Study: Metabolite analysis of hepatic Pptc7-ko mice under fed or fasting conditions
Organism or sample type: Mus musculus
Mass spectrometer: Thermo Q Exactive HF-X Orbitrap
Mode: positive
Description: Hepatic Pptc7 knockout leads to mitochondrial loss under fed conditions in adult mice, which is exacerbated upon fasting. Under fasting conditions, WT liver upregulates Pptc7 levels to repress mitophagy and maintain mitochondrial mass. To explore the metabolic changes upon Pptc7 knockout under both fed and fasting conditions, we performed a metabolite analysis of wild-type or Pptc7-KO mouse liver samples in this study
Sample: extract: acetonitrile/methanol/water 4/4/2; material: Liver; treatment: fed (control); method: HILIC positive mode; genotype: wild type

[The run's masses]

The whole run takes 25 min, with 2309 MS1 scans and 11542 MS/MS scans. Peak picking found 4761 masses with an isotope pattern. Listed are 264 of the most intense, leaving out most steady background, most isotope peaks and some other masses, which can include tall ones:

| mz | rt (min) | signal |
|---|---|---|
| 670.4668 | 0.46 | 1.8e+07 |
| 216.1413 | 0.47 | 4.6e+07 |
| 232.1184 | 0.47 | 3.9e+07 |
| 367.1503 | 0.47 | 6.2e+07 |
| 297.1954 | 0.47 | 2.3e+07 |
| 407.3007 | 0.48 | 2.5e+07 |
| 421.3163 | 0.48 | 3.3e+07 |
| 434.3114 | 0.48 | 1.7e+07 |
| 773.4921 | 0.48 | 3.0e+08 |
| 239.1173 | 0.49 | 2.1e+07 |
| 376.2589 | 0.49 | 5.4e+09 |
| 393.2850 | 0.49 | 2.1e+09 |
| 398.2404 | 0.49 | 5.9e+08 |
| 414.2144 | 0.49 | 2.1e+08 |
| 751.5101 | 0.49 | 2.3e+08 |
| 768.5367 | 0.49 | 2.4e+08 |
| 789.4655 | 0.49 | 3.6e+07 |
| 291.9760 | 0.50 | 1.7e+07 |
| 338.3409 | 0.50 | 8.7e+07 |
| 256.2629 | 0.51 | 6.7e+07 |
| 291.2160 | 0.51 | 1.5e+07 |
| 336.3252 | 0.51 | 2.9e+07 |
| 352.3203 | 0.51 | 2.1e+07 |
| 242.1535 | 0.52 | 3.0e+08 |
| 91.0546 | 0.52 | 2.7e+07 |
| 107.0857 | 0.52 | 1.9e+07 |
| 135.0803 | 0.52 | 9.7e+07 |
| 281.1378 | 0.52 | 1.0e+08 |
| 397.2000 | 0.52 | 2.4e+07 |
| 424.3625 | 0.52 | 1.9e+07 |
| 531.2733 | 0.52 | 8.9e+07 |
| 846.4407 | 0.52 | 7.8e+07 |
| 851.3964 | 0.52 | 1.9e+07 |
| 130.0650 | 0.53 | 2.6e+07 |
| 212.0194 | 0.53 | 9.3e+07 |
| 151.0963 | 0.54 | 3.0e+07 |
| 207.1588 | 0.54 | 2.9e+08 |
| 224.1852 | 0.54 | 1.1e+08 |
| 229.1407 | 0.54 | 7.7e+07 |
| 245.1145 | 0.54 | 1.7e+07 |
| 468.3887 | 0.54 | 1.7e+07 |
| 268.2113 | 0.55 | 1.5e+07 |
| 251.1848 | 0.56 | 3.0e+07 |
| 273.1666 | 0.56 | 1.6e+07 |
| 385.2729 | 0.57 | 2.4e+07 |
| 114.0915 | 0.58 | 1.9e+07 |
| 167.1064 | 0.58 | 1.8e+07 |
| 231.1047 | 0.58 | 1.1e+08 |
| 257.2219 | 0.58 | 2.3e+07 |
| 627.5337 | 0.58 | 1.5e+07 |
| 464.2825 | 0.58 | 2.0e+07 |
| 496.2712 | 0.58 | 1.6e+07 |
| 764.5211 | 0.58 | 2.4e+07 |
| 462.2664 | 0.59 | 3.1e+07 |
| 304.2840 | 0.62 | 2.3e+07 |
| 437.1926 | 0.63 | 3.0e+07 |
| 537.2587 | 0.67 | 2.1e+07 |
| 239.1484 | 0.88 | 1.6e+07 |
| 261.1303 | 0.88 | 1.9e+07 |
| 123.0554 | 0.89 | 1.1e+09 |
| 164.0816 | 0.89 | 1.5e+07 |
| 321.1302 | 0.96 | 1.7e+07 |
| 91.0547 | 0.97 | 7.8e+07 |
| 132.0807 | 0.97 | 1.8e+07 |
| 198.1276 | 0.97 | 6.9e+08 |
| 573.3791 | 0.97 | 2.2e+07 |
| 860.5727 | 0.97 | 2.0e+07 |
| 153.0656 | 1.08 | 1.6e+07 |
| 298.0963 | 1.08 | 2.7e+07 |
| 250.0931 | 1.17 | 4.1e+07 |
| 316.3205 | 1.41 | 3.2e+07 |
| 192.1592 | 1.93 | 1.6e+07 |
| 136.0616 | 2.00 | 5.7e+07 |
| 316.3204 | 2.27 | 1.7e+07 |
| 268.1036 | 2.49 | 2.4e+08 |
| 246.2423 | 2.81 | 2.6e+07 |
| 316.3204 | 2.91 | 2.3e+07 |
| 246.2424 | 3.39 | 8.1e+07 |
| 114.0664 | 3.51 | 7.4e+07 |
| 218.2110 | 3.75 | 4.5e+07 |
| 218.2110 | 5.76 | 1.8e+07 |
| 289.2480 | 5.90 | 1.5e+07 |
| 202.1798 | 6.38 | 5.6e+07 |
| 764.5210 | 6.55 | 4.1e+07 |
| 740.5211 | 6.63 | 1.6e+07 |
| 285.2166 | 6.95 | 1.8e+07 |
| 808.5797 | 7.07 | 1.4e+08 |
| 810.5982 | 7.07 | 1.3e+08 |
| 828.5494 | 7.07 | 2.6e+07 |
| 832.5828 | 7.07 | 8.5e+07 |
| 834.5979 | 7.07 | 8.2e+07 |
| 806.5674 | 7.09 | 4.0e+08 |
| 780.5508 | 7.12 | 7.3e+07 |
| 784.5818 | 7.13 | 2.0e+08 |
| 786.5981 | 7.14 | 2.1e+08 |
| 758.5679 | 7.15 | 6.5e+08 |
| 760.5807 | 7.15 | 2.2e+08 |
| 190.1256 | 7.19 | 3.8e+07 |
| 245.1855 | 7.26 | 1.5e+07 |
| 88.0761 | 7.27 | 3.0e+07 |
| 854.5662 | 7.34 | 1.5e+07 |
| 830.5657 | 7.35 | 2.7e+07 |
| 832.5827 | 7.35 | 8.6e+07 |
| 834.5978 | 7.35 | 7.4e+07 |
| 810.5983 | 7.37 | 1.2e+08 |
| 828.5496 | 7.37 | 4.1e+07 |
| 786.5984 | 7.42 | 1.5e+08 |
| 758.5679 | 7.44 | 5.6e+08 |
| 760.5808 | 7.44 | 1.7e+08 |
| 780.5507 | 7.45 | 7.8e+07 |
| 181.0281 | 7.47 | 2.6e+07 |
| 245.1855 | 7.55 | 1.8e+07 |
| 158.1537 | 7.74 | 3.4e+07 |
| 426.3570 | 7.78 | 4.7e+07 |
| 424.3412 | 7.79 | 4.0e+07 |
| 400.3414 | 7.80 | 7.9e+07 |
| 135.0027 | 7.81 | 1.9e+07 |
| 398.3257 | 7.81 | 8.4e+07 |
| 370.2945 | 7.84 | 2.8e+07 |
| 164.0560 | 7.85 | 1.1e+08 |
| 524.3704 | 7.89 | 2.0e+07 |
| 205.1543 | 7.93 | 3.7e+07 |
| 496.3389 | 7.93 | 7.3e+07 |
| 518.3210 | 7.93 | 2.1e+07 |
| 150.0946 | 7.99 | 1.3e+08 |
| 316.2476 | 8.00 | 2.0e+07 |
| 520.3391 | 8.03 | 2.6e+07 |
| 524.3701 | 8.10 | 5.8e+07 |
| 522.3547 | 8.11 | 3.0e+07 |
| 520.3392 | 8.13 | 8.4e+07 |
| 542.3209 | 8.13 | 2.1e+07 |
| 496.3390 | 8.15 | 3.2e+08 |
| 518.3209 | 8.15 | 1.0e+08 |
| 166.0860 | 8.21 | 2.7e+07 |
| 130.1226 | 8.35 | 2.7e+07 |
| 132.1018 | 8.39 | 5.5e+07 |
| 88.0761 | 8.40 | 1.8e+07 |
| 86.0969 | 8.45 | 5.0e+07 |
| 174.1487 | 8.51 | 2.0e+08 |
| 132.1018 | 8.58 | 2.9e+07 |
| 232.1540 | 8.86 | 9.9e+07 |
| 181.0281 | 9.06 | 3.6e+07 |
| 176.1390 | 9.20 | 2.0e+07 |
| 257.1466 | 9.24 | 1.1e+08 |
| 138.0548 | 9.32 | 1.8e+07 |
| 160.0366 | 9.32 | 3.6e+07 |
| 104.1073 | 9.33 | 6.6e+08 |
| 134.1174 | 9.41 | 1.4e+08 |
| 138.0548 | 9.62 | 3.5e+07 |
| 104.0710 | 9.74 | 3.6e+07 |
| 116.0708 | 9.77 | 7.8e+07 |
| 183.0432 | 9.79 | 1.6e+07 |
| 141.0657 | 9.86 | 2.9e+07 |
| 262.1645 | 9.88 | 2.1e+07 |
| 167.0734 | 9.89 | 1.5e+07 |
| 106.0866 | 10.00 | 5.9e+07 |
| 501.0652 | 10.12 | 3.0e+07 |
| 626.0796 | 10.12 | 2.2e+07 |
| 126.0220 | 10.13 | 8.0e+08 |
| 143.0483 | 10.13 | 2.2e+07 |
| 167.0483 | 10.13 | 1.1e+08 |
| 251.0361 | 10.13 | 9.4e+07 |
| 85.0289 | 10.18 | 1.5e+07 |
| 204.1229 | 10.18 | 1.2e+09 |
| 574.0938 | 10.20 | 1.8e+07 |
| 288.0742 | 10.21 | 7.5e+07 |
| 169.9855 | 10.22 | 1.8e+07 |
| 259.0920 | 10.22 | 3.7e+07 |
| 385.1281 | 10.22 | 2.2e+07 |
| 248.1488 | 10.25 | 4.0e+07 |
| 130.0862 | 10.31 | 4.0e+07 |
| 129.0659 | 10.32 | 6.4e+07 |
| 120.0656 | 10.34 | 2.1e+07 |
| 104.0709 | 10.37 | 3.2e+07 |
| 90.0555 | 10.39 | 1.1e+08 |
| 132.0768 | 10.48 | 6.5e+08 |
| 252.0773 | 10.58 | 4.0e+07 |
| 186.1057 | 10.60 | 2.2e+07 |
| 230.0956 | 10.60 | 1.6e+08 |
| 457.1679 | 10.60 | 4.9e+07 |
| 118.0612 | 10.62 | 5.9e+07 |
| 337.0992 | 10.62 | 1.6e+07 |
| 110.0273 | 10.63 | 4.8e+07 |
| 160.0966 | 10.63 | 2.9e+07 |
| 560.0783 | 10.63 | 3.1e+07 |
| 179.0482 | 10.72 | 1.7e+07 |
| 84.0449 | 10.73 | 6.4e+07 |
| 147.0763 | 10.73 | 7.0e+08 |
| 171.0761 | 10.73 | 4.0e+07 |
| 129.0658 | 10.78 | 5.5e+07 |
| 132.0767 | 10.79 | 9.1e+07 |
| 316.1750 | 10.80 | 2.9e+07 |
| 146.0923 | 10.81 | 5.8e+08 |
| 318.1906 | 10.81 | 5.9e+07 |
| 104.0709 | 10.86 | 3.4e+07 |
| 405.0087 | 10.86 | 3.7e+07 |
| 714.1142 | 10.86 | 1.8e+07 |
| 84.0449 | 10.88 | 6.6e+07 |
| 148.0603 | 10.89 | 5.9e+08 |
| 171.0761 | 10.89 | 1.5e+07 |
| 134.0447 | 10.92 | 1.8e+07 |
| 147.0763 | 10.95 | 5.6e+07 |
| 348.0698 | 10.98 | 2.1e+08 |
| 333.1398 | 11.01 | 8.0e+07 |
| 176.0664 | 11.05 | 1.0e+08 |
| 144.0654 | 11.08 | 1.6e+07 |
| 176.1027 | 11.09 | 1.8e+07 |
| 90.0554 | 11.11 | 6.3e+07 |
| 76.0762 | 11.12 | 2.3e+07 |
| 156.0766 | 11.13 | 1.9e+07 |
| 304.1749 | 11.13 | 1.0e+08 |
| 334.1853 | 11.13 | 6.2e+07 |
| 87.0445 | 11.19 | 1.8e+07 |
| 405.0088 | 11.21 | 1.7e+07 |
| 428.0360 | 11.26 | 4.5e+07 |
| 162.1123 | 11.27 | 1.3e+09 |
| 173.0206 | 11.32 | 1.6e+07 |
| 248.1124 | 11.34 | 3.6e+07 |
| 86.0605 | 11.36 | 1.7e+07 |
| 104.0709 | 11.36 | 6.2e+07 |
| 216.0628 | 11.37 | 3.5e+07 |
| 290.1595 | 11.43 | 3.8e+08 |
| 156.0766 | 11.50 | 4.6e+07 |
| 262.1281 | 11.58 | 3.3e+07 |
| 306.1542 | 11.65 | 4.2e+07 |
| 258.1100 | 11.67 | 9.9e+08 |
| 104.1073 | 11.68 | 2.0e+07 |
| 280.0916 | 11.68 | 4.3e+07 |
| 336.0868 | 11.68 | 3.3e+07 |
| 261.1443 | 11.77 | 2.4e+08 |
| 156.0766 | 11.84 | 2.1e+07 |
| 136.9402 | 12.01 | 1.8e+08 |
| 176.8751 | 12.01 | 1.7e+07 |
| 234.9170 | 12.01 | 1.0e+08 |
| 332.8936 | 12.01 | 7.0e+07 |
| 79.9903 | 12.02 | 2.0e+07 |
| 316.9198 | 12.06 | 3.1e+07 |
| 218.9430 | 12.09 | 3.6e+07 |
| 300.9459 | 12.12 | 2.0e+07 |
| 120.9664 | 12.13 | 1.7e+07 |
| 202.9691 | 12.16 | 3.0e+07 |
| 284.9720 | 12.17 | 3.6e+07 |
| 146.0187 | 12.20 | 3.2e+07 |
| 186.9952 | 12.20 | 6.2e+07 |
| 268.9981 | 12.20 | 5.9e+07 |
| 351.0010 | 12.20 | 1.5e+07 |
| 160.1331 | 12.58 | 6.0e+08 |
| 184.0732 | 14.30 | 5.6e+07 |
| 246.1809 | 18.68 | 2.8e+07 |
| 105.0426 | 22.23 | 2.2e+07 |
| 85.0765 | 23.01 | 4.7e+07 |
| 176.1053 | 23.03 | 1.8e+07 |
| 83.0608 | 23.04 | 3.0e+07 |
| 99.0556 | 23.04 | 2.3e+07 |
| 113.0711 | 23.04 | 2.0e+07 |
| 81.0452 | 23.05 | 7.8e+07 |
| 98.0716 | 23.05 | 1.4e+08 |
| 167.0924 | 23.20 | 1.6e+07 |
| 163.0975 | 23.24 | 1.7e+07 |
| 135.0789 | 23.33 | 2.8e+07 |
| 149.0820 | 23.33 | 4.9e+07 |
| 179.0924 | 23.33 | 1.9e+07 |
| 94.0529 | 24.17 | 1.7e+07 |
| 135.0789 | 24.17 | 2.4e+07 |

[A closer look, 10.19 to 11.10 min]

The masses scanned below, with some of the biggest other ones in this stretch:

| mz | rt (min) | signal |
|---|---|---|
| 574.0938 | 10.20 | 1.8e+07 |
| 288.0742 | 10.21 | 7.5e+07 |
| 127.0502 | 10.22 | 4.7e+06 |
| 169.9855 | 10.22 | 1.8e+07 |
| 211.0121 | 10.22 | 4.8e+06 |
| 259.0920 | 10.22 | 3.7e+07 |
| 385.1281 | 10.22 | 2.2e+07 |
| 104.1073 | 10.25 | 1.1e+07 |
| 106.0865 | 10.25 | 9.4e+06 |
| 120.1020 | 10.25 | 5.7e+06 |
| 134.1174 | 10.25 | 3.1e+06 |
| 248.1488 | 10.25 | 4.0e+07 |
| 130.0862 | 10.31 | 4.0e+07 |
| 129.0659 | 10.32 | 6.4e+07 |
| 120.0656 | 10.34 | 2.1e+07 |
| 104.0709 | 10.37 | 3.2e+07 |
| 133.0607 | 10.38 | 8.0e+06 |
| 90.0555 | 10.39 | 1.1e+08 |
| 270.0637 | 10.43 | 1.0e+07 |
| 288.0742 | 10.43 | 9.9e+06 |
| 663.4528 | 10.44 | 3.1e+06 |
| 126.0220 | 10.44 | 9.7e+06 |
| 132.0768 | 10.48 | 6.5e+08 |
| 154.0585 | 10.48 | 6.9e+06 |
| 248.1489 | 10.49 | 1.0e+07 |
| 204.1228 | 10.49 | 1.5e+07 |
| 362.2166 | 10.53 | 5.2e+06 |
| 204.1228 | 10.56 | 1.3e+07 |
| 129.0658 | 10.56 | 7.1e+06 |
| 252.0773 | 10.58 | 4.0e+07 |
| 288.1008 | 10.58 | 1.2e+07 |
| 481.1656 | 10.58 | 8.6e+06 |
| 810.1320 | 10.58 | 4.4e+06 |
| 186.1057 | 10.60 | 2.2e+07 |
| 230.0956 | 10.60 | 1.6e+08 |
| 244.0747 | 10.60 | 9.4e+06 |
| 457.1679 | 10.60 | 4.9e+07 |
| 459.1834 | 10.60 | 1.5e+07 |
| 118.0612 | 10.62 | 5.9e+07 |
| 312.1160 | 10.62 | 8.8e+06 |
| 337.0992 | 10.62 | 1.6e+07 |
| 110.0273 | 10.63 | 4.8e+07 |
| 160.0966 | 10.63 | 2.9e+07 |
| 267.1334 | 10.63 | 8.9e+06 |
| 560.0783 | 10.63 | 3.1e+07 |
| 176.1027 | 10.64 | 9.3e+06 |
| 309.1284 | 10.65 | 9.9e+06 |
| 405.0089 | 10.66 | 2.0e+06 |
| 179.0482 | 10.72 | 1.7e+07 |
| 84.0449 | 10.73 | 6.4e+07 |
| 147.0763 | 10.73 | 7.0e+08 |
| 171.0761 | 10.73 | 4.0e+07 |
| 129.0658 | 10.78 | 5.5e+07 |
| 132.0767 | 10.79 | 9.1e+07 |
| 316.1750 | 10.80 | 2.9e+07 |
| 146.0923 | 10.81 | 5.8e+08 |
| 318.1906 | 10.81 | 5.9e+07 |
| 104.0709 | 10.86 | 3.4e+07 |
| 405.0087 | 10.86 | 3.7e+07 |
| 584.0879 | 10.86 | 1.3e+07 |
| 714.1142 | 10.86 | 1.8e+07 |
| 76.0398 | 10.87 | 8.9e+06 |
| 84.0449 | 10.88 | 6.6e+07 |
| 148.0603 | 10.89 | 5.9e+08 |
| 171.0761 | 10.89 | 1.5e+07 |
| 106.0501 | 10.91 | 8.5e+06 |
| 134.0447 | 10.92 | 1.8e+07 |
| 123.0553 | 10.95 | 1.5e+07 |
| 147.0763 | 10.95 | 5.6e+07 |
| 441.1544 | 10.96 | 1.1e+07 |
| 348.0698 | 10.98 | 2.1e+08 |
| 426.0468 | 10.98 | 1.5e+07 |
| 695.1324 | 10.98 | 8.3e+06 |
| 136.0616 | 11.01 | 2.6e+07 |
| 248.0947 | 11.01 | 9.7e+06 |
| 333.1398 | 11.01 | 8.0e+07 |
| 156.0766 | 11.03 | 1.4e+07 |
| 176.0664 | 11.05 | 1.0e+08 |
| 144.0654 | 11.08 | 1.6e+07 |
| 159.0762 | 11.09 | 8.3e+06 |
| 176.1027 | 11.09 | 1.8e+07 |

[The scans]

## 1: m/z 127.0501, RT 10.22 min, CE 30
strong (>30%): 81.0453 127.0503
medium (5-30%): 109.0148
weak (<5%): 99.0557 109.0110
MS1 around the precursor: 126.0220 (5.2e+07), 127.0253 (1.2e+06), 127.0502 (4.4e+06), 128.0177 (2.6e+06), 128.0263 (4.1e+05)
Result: Tentatively 4-imidazoleacetic acid, O=C(O)Cc1cnc[nH]1 (C5H6N2O2, [M+H]+).
Peaks: 81.0453 C4H5N2+ (loss of CH2O2); 127.0503 C5H7N2O2+ (precursor)
Possible structures for C5H6N2O2 [M+H]+ (probability): 4-imidazoleacetic acid, O=C(O)Cc1cnc[nH]1 56%; not listed 44%

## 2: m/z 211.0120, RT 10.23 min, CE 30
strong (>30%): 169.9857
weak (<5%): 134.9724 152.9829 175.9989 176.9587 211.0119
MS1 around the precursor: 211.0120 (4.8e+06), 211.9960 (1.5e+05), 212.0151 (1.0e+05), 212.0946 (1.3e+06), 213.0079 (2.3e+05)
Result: Reads as inorganic or metal-containing ion.

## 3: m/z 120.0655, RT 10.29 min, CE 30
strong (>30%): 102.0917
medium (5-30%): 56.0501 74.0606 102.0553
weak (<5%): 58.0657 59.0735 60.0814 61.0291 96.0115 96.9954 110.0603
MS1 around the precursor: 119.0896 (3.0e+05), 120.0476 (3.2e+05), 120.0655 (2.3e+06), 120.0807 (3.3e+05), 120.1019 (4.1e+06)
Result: Likely threonine, CC(O)C(N)C(=O)O (C4H9NO3, [M+H]+). The spectrum may be mixed.

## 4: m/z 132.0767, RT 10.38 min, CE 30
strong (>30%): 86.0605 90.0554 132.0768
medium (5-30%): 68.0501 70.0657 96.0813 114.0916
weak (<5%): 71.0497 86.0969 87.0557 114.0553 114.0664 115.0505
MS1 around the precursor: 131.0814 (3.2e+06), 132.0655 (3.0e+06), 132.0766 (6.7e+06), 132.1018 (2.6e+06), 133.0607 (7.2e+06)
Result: [M+H]+, C4H9N3O2, O=C(O)CN(C)C(=N)N, Creatine [level 2].
Peaks: 87.0557 C3H7N2O+ (loss of CH3NO); 90.0554 C3H8NO2+ (loss of CH2N2); 114.0664 C4H8N3O+ (loss of H2O); 115.0505 C4H7N2O2+ (loss of NH3); 132.0768 C4H10N3O2+ (precursor)

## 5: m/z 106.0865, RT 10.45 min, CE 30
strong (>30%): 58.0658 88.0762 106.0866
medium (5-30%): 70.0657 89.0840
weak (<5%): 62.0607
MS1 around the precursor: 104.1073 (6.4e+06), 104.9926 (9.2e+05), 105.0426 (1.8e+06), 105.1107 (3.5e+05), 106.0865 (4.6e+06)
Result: Likely formula C4H11NO2 ([M+H]+, ion C4H12NO2+).
Peaks: 58.0658 C3H8N+ (loss of CH4O2); 70.0657 C4H8N+ (loss of 2 H2O); 88.0762 C4H10NO+ (loss of H2O); 106.0866 C4H12NO2+ (precursor)
Possible structures for C4H11NO2 [M+H]+ (probability): Diethanolamine, OCCNCCO 20%; not listed 80%

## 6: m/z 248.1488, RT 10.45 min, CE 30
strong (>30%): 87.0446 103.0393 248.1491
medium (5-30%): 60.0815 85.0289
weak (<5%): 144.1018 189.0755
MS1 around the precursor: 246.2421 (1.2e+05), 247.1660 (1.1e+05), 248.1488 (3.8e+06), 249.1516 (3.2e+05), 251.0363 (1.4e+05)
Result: Composition C11H22NO5+; not identified further.
Peaks: 60.0815 C3H10N+; 85.0289 C4H5O2+; 87.0446 C4H7O2+; 103.0393 C4H7O3+; 144.1018 C7H14NO2+; 248.1491 C11H22NO5+ (precursor)

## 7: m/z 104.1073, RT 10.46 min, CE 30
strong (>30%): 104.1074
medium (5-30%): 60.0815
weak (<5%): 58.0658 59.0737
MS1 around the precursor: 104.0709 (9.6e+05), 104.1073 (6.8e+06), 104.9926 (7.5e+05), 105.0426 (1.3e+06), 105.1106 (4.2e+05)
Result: Choline, C[N+](C)(C)CCO; C5H14NO, [M]+. No standard was run. Class: Organonitrogen compounds.
Peaks: 58.0658 C3H8N+ dimethyliminium; 60.0815 C3H10N+ protonated trimethylamine; 104.1074 C5H14NO+ (precursor)
Possible structures for C5H14NO [M]+ (probability): Choline, C[N+](C)(C)CCO 93%; not listed 7%

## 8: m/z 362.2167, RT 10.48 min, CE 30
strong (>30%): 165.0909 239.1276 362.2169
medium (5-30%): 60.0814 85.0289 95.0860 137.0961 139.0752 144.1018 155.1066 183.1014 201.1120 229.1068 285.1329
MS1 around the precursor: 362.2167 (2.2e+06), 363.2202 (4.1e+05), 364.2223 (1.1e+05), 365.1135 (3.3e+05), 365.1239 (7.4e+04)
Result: [M+H]+ of CAR 10:1;O3, C17H31NO7.
Peaks: 60.0814 C3H10N+; 85.0289 C4H5O2+; 95.0860 C7H11+; 137.0961 C9H13O+; 139.0752 C8H11O2+; 144.1018 C7H14NO2+; 155.1066 C9H15O2+; 165.0909 C10H13O2+; 183.1014 C10H15O3+; 201.1120 C10H17O4+; 229.1068 C11H17O5+; 285.1329 C14H21O6+; 362.2169 C17H32NO7+ (precursor)

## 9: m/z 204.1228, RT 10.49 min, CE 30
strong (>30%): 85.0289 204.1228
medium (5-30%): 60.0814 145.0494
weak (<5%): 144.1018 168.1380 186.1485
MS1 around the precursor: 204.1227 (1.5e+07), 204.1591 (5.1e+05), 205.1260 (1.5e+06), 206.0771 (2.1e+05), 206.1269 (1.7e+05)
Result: Composition C9H18NO4+; not identified further.
Peaks: 60.0814 C3H10N+; 85.0289 C4H5O2+; 144.1018 C7H14NO2+ (loss of C2H4O2); 145.0494 C6H9O4+ (loss of C3H9N); 204.1228 C9H18NO4+ (precursor)

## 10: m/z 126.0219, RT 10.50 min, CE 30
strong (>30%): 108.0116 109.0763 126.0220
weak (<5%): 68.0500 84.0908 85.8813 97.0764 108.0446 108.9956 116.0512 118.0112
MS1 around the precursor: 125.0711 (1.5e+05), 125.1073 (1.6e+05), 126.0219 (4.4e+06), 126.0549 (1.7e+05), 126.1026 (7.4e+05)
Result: Taurine, NCCS(=O)(=O)O; C2H7NO3S, [M+H]+. No standard was run.
Peaks: 108.0116 C2H6NO2S+ (loss of H2O); 126.0220 C2H8NO3S+ (precursor)
Possible structures for C2H7NO3S [M+H]+ (probability): Taurine, NCCS(=O)(=O)O 95%; not listed 5%

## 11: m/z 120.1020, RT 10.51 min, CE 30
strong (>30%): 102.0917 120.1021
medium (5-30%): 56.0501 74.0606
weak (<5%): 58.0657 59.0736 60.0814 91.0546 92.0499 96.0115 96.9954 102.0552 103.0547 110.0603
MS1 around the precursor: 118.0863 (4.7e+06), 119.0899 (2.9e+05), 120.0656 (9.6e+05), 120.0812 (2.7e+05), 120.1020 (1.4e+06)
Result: Composition C5H14NO2+; not identified further.
Peaks: 56.0501 C3H6N+; 74.0606 C3H8NO+ (loss of C2H6O); 102.0917 C5H12NO+ (loss of H2O); 120.1021 C5H14NO2+ (precursor)

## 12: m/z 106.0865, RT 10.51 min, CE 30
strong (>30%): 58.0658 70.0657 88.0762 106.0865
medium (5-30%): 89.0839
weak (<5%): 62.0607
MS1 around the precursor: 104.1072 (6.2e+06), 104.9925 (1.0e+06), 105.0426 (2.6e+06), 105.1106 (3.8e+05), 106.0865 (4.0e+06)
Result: Likely formula C4H11NO2 ([M+H]+, ion C4H12NO2+).
Peaks: 58.0658 C3H8N+ (loss of CH4O2); 70.0657 C4H8N+ (loss of 2 H2O); 88.0762 C4H10NO+ (loss of H2O); 106.0865 C4H12NO2+ (precursor)
Possible structures for C4H11NO2 [M+H]+ (probability): Diethanolamine, OCCNCCO 20%; not listed 80%

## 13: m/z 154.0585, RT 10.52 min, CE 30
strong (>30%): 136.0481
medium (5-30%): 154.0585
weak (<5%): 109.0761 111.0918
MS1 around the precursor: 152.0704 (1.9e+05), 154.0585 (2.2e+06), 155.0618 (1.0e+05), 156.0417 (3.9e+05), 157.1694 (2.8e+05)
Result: Elutes with scan 4, and the two masses fit one molecule, C4H9N3O2, as [M+H]+ there and [M+Na]+ here. The ion is then C4H9N3NaO2+.
Peaks: 136.0481 C4H7N3NaO+ (loss of H2O); 154.0585 C4H9N3NaO2+ (precursor)
Possible structures for C4H9N3O2 [M+Na]+ (probability): Creatine, CN(CC(=O)O)C(=N)N 32%; not listed 68%

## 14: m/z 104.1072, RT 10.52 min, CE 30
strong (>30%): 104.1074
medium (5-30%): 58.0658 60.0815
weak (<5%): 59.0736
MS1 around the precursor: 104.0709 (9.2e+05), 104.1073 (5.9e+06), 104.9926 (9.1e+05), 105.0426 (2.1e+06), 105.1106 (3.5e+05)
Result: Choline, C[N+](C)(C)CCO; C5H14NO, [M]+. No standard was run. Class: Organonitrogen compounds.
Peaks: 58.0658 C3H8N+ dimethyliminium; 60.0815 C3H10N+ protonated trimethylamine; 104.1074 C5H14NO+ (precursor)
Possible structures for C5H14NO [M]+ (probability): Choline, C[N+](C)(C)CCO 93%; not listed 7%

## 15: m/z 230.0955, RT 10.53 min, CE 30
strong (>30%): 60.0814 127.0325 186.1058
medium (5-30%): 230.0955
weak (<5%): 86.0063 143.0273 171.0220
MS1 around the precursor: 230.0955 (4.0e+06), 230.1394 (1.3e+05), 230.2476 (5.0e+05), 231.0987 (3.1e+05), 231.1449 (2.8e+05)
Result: Composition C9H16N3O2S+; not identified further.
Peaks: 60.0814 C3H10N+; 127.0325 C5H7N2S+; 186.1058 C8H16N3S+ (loss of CO2); 230.0955 C9H16N3O2S+ (precursor)

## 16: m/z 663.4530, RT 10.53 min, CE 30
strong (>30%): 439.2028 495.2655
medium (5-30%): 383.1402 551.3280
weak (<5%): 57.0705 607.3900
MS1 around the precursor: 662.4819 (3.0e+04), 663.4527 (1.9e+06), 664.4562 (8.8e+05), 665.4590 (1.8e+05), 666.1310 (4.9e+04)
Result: [M+H]+, C42H63O4P, CC(C)(C)c1ccc(OP(=O)(Oc2ccc(C(C)(C)C)cc2C(C)(C)C)Oc2ccc(C(C)(C)C)cc2C(C)(C)C)c(C(C)(C)C)c1, Tris(2,4-di-tert-butylphenyl)phosphate [level 2].
Peaks: 383.1402 C22H24O4P+; 439.2028 C26H32O4P+; 495.2655 C30H40O4P+; 551.3280 C34H48O4P+; 607.3900 C38H56O4P+ (loss of C4H8)

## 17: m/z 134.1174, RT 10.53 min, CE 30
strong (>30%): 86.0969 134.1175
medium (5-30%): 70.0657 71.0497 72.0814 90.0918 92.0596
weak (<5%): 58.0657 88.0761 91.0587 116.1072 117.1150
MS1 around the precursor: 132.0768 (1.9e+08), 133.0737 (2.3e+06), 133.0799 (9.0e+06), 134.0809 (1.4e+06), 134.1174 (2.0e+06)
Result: Composition C6H16NO2+; not identified further.
Peaks: 70.0657 C4H8N+; 71.0497 C4H7O+; 72.0814 C4H10N+ (loss of C2H6O2); 86.0969 C5H12N+ (loss of CH4O2); 88.0761 C4H10NO+ (loss of C2H6O); 90.0918 C4H12NO+ (loss of C2H4O); 116.1072 C6H14NO+ (loss of H2O); 134.1175 C6H16NO2+ (precursor)
Possible structures for C6H15NO2 [M+H]+ (probability): N,N-diethyl-2-hydroxyethanamine oxide, CC[N+]([O-])(CC)CCO (in silico) 9%; Ethyl diethanolamine, CCN(CCO)CCO 5%; not listed 86%

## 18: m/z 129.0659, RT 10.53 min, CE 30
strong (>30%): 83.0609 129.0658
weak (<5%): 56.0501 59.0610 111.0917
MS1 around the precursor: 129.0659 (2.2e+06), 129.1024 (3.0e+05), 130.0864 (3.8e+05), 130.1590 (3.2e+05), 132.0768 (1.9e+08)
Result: Likely formula C5H8N2O2 ([M+H]+, ion C5H9N2O2+). Class: Carboxylic acids and derivatives.
Peaks: 83.0609 C4H7N2+ (loss of CH2O2); 129.0658 C5H9N2O2+ (precursor)

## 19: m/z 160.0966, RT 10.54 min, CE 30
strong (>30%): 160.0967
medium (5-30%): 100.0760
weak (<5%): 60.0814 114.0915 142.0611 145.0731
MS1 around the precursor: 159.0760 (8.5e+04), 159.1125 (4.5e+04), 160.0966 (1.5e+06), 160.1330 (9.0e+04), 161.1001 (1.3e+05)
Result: Likely formula C7H13NO3 ([M+H]+, ion C7H14NO3+).
Peaks: 60.0814 C3H10N+; 100.0760 C5H10NO+ (loss of C2H4O2); 114.0915 C6H12NO+ (loss of CH2O2); 160.0967 C7H14NO3+ (precursor)

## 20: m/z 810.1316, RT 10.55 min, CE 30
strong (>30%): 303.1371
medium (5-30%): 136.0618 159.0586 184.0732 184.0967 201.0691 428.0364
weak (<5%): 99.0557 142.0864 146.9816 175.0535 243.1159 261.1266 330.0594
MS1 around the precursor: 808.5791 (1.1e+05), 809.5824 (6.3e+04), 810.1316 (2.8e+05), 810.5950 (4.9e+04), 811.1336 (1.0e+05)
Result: Acetyl-CoA, C23H38N7O17P3S, [M+H]+, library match (level 2). SMILES CC(=O)SCCNC(=O)CCNC(=O)C(O)C(C)(C)COP(=O)(O)OP(=O)(O)OCC1OC(n2cnc3c(N)ncnc32)C(O)C1OP(=O)(O)O.
Peaks: 136.0618 C5H6N5+ protonated adenine; 159.0586 C6H11N2OS+

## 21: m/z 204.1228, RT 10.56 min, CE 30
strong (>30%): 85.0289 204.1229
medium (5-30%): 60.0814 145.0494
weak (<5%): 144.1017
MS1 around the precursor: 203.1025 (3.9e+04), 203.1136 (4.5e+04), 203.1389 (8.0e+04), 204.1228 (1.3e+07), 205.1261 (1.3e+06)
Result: Composition C9H18NO4+; not identified further. Class: Carboxylic acids and derivatives.
Peaks: 60.0814 C3H10N+; 85.0289 C4H5O2+; 144.1017 C7H14NO2+ (loss of C2H4O2); 145.0494 C6H9O4+ (loss of C3H9N); 204.1229 C9H18NO4+ (precursor)

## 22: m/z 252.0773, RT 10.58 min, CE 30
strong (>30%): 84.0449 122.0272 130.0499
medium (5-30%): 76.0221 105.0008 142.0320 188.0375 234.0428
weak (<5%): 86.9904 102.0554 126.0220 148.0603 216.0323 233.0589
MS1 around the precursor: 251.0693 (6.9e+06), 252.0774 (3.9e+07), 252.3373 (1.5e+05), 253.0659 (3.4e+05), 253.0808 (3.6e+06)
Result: Appears at about the same time as scan 15, and the two masses fit one molecule, C9H15N3O2S, as [M+H]+ there and [M+Na]+ here. Likely Ergothioneine, C[N+](C)(C)C(Cc1cnc([S-])[nH]1)C(=O)O (C9H15N3O2S, [M+Na]+). Another ion of the same compound would help confirm this.
Peaks: 76.0221 C2H6NS+; 84.0449 C4H6NO+; 105.0008 C3H5O2S+; 122.0272 C3H8NO2S+; 130.0499 C6H7N2Na+•; 142.0320 C6H8NOS+

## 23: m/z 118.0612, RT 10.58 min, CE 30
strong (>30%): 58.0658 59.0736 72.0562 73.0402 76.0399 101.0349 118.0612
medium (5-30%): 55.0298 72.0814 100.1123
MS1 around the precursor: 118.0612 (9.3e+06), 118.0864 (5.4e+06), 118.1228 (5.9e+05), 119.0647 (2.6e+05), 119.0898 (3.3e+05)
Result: Likely formula C3H7N3O2 ([M+H]+, ion C3H8N3O2+). Class: Carboxylic acids and derivatives.
Peaks: 55.0298 C2H3N2+ (loss of CH5NO2); 73.0402 C2H5N2O+ (loss of CH3NO); 76.0399 C2H6NO2+ (loss of CH2N2); 101.0349 C3H5N2O2+ (loss of NH3); 118.0612 C3H8N3O2+ (precursor)

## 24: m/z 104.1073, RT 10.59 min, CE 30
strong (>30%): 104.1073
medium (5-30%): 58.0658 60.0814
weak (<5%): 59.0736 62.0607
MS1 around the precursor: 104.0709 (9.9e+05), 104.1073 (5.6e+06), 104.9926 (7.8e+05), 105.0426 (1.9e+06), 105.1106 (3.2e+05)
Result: Choline, C[N+](C)(C)CCO; C5H14NO, [M]+. No standard was run.
Peaks: 58.0658 C3H8N+ dimethyliminium; 60.0814 C3H10N+ protonated trimethylamine; 104.1073 C5H14NO+ (precursor)
Possible structures for C5H14NO [M]+ (probability): Choline, C[N+](C)(C)CCO 93%; not listed 7%

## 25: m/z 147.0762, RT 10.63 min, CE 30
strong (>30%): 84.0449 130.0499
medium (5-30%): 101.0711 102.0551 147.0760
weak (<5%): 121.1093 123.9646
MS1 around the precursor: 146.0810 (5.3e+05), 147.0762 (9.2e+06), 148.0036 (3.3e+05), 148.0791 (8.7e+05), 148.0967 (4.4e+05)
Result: [M+H]+, C5H10N2O3, NC(=O)CCC(N)C(=O)O, Glutamine [level 2].
Peaks: 84.0449 C4H6NO+ (loss of CH5NO2); 101.0711 C4H9N2O+ (loss of CH2O2); 102.0551 C4H8NO2+ (loss of CH3NO); 130.0499 C5H8NO3+ (loss of NH3); 147.0760 C5H11N2O3+ (precursor)

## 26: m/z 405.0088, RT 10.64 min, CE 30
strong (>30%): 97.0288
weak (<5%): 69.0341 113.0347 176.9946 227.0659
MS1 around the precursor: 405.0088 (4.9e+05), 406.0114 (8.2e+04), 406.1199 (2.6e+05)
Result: Uridine 5'-diphosphate, C9H14N2O12P2, [M+H]+, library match (level 2). SMILES OP(=O)(O)OP(=O)(O)OCC1OC(n2ccc(=O)[nH]c2=O)C(O)C1O.
Peaks: 69.0341 C4H5O+; 97.0288 C5H5O2+; 113.0347 C4H5N2O2+; 176.9946 C5H6O5P+

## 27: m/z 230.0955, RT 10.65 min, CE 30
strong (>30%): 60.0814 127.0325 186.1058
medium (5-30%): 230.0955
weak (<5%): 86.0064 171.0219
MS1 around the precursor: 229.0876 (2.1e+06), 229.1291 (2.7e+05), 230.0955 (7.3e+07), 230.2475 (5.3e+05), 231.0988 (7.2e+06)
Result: Comes out with scan 22, and together they fit one molecule, C9H15N3O2S, as [M+Na]+ there and [M+H]+ here. The ion is then C9H16N3O2S+.
Peaks: 60.0814 C3H10N+; 127.0325 C5H7N2S+; 186.1058 C8H16N3S+ (loss of CO2); 230.0955 C9H16N3O2S+ (precursor)

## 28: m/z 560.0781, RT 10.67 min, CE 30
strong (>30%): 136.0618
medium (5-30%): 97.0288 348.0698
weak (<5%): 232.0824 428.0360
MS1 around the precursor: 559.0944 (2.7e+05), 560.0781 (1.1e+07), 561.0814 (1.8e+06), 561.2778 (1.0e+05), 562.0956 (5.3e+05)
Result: [M+H]+ of C15H23N5O14P2: Adenosine 5'-diphosphoribose, Nc1ncnc2c1ncn2C1OC(COP(=O)(O)OP(=O)(O)OCC(O)C(O)C(O)C=O)C(O)C1O, or an isomer much like it. Class: Purine nucleotides.
Peaks: 97.0288 C5H5O2+; 136.0618 C5H6N5+
Possible structures for C15H23N5O14P2 [M+H]+ (probability): Adenosine 5'-diphosphoribose, Nc1ncnc2c1ncn2C1OC(COP(=O)(O)OP(=O)(O)OCC2OC(O)C(O)C2O)C(O)C1O 13%; not listed 87%

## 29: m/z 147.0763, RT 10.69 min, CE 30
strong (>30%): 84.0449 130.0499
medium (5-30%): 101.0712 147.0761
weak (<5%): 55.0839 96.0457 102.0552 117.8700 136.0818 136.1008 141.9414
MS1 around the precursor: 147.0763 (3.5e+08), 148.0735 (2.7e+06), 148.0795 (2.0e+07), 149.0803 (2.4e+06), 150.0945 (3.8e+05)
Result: Glutamine, NC(=O)CCC(N)C(=O)O; C5H10N2O3, [M+H]+. No standard was run.
Peaks: 84.0449 C4H6NO+ (loss of CH5NO2); 101.0712 C4H9N2O+ (loss of CH2O2); 102.0552 C4H8NO2+ (loss of CH3NO); 130.0499 C5H8NO3+ (loss of NH3); 147.0761 C5H11N2O3+ (precursor)
Possible structures for C5H10N2O3 [M+H]+ (probability): Glutamine, NC(=O)CCC(N)C(=O)O 91%; not listed 9%

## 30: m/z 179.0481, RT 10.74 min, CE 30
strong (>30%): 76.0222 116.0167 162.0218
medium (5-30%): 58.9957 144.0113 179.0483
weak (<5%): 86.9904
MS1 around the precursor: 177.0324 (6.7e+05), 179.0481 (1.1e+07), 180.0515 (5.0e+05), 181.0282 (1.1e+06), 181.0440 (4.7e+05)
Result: [M+H]+ of Cys-gly (C5H10N2O3S); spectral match. NC(CS)C(O)=NCC(=O)O.
Peaks: 58.9957 C2H3S+; 76.0222 C2H6NS+; 86.9904 C3H3OS+ (loss of C2H8N2O2); 116.0167 C4H6NOS+ (loss of CH5NO2); 144.0113 C5H6NO2S+ (loss of H2O + NH3); 162.0218 C5H8NO3S+ (loss of NH3); 179.0483 C5H11N2O3S+ (precursor)

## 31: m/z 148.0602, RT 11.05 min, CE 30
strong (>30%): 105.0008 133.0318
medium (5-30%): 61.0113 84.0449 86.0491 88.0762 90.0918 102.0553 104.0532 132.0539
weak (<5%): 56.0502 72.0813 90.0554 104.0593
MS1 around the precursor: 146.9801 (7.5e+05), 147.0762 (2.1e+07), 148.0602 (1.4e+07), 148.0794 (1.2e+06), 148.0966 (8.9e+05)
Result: Composition C5H10NO4+; not identified further. Some main peaks are unassigned, so the spectrum may be mixed.

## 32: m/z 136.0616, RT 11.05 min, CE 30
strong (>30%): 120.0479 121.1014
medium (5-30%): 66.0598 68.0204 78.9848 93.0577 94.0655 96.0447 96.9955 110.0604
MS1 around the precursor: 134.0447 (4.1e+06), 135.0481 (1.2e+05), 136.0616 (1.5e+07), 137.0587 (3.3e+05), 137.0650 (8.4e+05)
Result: Composition C5H6N5+; not identified further. May be an in-source fragment. Some main peaks are unassigned, so the spectrum may be mixed.

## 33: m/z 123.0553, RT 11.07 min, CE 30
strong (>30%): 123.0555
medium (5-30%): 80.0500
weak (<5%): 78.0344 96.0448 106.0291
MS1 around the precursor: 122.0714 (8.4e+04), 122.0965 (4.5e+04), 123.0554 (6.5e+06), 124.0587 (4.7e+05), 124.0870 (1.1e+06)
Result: Tentatively Nicotinamide, NC(=O)c1cccnc1 (C6H6N2O, [M+H]+).
Peaks: 78.0344 C5H4N+ (loss of CH3NO); 80.0500 C5H6N+ (loss of HNCO); 96.0448 C5H6NO+ (loss of HCN); 106.0291 C6H4NO+ (loss of NH3); 123.0555 C6H7N2O+ (precursor)
Possible structures for C6H6N2O [M+H]+ (probability): Nicotinamide, NC(=O)c1cccnc1 65%; not listed 35%

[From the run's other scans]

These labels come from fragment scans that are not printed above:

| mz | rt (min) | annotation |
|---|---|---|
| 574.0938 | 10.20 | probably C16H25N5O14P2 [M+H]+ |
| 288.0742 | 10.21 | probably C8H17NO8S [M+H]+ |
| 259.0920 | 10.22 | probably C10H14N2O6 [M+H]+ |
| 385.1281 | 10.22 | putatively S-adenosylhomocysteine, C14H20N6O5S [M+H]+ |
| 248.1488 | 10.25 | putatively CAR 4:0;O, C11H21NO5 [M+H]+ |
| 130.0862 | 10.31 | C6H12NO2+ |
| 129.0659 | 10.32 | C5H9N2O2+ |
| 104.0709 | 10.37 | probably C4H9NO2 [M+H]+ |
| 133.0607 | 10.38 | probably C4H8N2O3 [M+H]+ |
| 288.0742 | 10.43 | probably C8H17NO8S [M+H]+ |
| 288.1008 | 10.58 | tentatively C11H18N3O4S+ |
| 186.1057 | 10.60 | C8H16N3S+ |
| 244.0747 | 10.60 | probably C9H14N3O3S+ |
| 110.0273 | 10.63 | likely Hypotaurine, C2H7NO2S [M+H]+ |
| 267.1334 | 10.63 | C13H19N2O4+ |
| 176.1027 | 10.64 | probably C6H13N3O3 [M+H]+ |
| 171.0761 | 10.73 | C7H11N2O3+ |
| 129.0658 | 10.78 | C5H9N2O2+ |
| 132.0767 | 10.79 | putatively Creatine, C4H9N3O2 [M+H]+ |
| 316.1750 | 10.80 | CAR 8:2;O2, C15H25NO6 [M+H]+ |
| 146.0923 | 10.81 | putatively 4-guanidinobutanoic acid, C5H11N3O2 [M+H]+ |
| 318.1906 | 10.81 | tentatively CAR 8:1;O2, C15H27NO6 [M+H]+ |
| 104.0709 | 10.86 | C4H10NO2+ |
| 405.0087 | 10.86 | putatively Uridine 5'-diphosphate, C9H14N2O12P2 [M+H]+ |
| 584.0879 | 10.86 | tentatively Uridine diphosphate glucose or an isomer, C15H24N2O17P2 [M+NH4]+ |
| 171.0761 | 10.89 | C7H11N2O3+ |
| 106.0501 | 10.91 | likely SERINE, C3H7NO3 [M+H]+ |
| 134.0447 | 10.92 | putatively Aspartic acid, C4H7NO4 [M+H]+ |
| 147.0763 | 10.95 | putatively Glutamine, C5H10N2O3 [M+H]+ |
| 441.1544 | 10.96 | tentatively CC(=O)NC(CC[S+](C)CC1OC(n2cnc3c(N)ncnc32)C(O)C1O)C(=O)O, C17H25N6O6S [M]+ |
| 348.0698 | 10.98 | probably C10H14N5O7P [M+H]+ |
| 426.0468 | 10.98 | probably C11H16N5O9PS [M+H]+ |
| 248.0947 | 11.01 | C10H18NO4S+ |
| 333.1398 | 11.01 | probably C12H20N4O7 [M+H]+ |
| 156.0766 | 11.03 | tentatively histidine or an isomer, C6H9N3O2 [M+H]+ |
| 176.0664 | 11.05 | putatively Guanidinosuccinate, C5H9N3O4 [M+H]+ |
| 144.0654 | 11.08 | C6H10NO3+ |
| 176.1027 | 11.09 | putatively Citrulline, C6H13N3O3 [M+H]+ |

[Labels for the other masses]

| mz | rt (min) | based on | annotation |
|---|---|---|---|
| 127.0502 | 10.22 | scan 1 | tentatively 4-imidazoleacetic acid, C5H6N2O2 [M+H]+ |
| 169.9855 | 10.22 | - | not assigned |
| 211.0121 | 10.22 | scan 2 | probably an inorganic or metal-containing ion |
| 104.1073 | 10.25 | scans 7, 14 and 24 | Choline, C5H14NO [M]+ |
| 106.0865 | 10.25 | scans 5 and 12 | probably C4H11NO2 [M+H]+ |
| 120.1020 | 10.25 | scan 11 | C5H14NO2+ |
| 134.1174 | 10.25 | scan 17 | C6H16NO2+ |
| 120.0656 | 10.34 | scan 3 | likely threonine, C4H9NO3 [M+H]+ (the spectrum may be mixed) |
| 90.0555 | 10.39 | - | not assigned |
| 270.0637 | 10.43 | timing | probably [M+H-H2O]+ of the molecule that gives 288.0742 (C8H17NO8S) |
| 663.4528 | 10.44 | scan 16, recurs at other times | putatively Tris(2,4-di-tert-butylphenyl)phosphate, C42H63O4P [M+H]+, usually a lab contaminant (perhaps background, or a peak's tail) |
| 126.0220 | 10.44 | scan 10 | Taurine, C2H7NO3S [M+H]+ |
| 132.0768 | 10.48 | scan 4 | putatively Creatine, C4H9N3O2 [M+H]+ |
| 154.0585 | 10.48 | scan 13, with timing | probably [M+Na]+ of the molecule that gives 132.0768 (putatively Creatine) |
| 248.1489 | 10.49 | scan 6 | C11H22NO5+ |
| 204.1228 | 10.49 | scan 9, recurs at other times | C9H18NO4+ (perhaps background, or a peak's tail) |
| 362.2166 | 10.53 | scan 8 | CAR 10:1;O3, C17H31NO7 [M+H]+ |
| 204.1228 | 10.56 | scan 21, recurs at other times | C9H18NO4+ (perhaps background, or a peak's tail) |
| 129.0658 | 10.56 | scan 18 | probably C5H8N2O2 [M+H]+ |
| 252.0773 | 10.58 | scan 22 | likely Ergothioneine, C9H15N3O2S [M+Na]+ |
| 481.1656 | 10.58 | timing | probably [2M+Na]+ of the molecule that gives 252.0773 (likely Ergothioneine) |
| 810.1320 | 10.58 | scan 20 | putatively Acetyl-CoA, C23H38N7O17P3S [M+H]+ |
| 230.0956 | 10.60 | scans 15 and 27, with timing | probably [M+H]+ of the molecule that gives 252.0773 (likely Ergothioneine) |
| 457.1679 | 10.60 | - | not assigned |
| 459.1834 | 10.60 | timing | probably [2M+H]+ of the molecule that gives 252.0773 (likely Ergothioneine) |
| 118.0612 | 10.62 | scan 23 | probably C3H7N3O2 [M+H]+ |
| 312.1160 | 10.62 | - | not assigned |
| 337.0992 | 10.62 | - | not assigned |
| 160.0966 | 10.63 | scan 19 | probably C7H13NO3 [M+H]+ |
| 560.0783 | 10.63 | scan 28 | Adenosine 5'-diphosphoribose or an isomer, C15H23N5O14P2 [M+H]+ |
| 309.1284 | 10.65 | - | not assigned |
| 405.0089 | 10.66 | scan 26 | putatively Uridine 5'-diphosphate, C9H14N2O12P2 [M+H]+ |
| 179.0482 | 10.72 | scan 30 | putatively Cys-gly, C5H10N2O3S [M+H]+ |
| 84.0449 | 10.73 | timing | probably an in-source fragment of the molecule that gives 147.0763 (putatively Glutamine) |
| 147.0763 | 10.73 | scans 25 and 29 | putatively Glutamine, C5H10N2O3 [M+H]+ |
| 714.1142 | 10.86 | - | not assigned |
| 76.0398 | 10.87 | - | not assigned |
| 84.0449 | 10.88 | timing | probably an in-source fragment of the molecule that gives 148.0603 (C5H10NO4+) |
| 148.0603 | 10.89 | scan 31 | probably C5H10NO4+ (the spectrum may be mixed) |
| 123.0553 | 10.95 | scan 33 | tentatively Nicotinamide, C6H6N2O [M+H]+ |
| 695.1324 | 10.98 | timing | probably [2M+H]+ of the molecule that gives 348.0698 (C10H14N5O7P) |
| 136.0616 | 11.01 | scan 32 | probably C5H6N5+ (the spectrum may be mixed) |
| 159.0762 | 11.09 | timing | probably [M+H-NH3]+ of the molecule that gives 176.1027 (putatively Citrulline) |

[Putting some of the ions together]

- At 10.43 min, 2 masses probably come from one molecule, C8H17NO8S: 288.0742 [M+H]+ and 270.0637 [M+H-H2O]+.
- At 10.48 min, 2 masses probably come from one molecule, putatively Creatine (C4H9N3O2): 132.0768 [M+H]+ and 154.0585 [M+Na]+.
- At 10.58 min, 4 masses probably come from one molecule, likely Ergothioneine (C9H15N3O2S): 252.0773 [M+Na]+, 230.0956 [M+H]+, 459.1834 [2M+H]+ and 481.1656 [2M+Na]+.
- At 10.73 min, 2 masses probably come from one molecule, putatively Glutamine (C5H10N2O3): 147.0763 [M+H]+ and 84.0449 fragment.
- At 10.98 min, 2 masses probably come from one molecule, C10H14N5O7P: 348.0698 [M+H]+ and 695.1324 [2M+H]+.
- At 11.09 min, 2 masses probably come from one molecule, putatively Citrulline (C6H13N3O3): 176.1027 [M+H]+ and 159.0762 [M+H-NH3]+.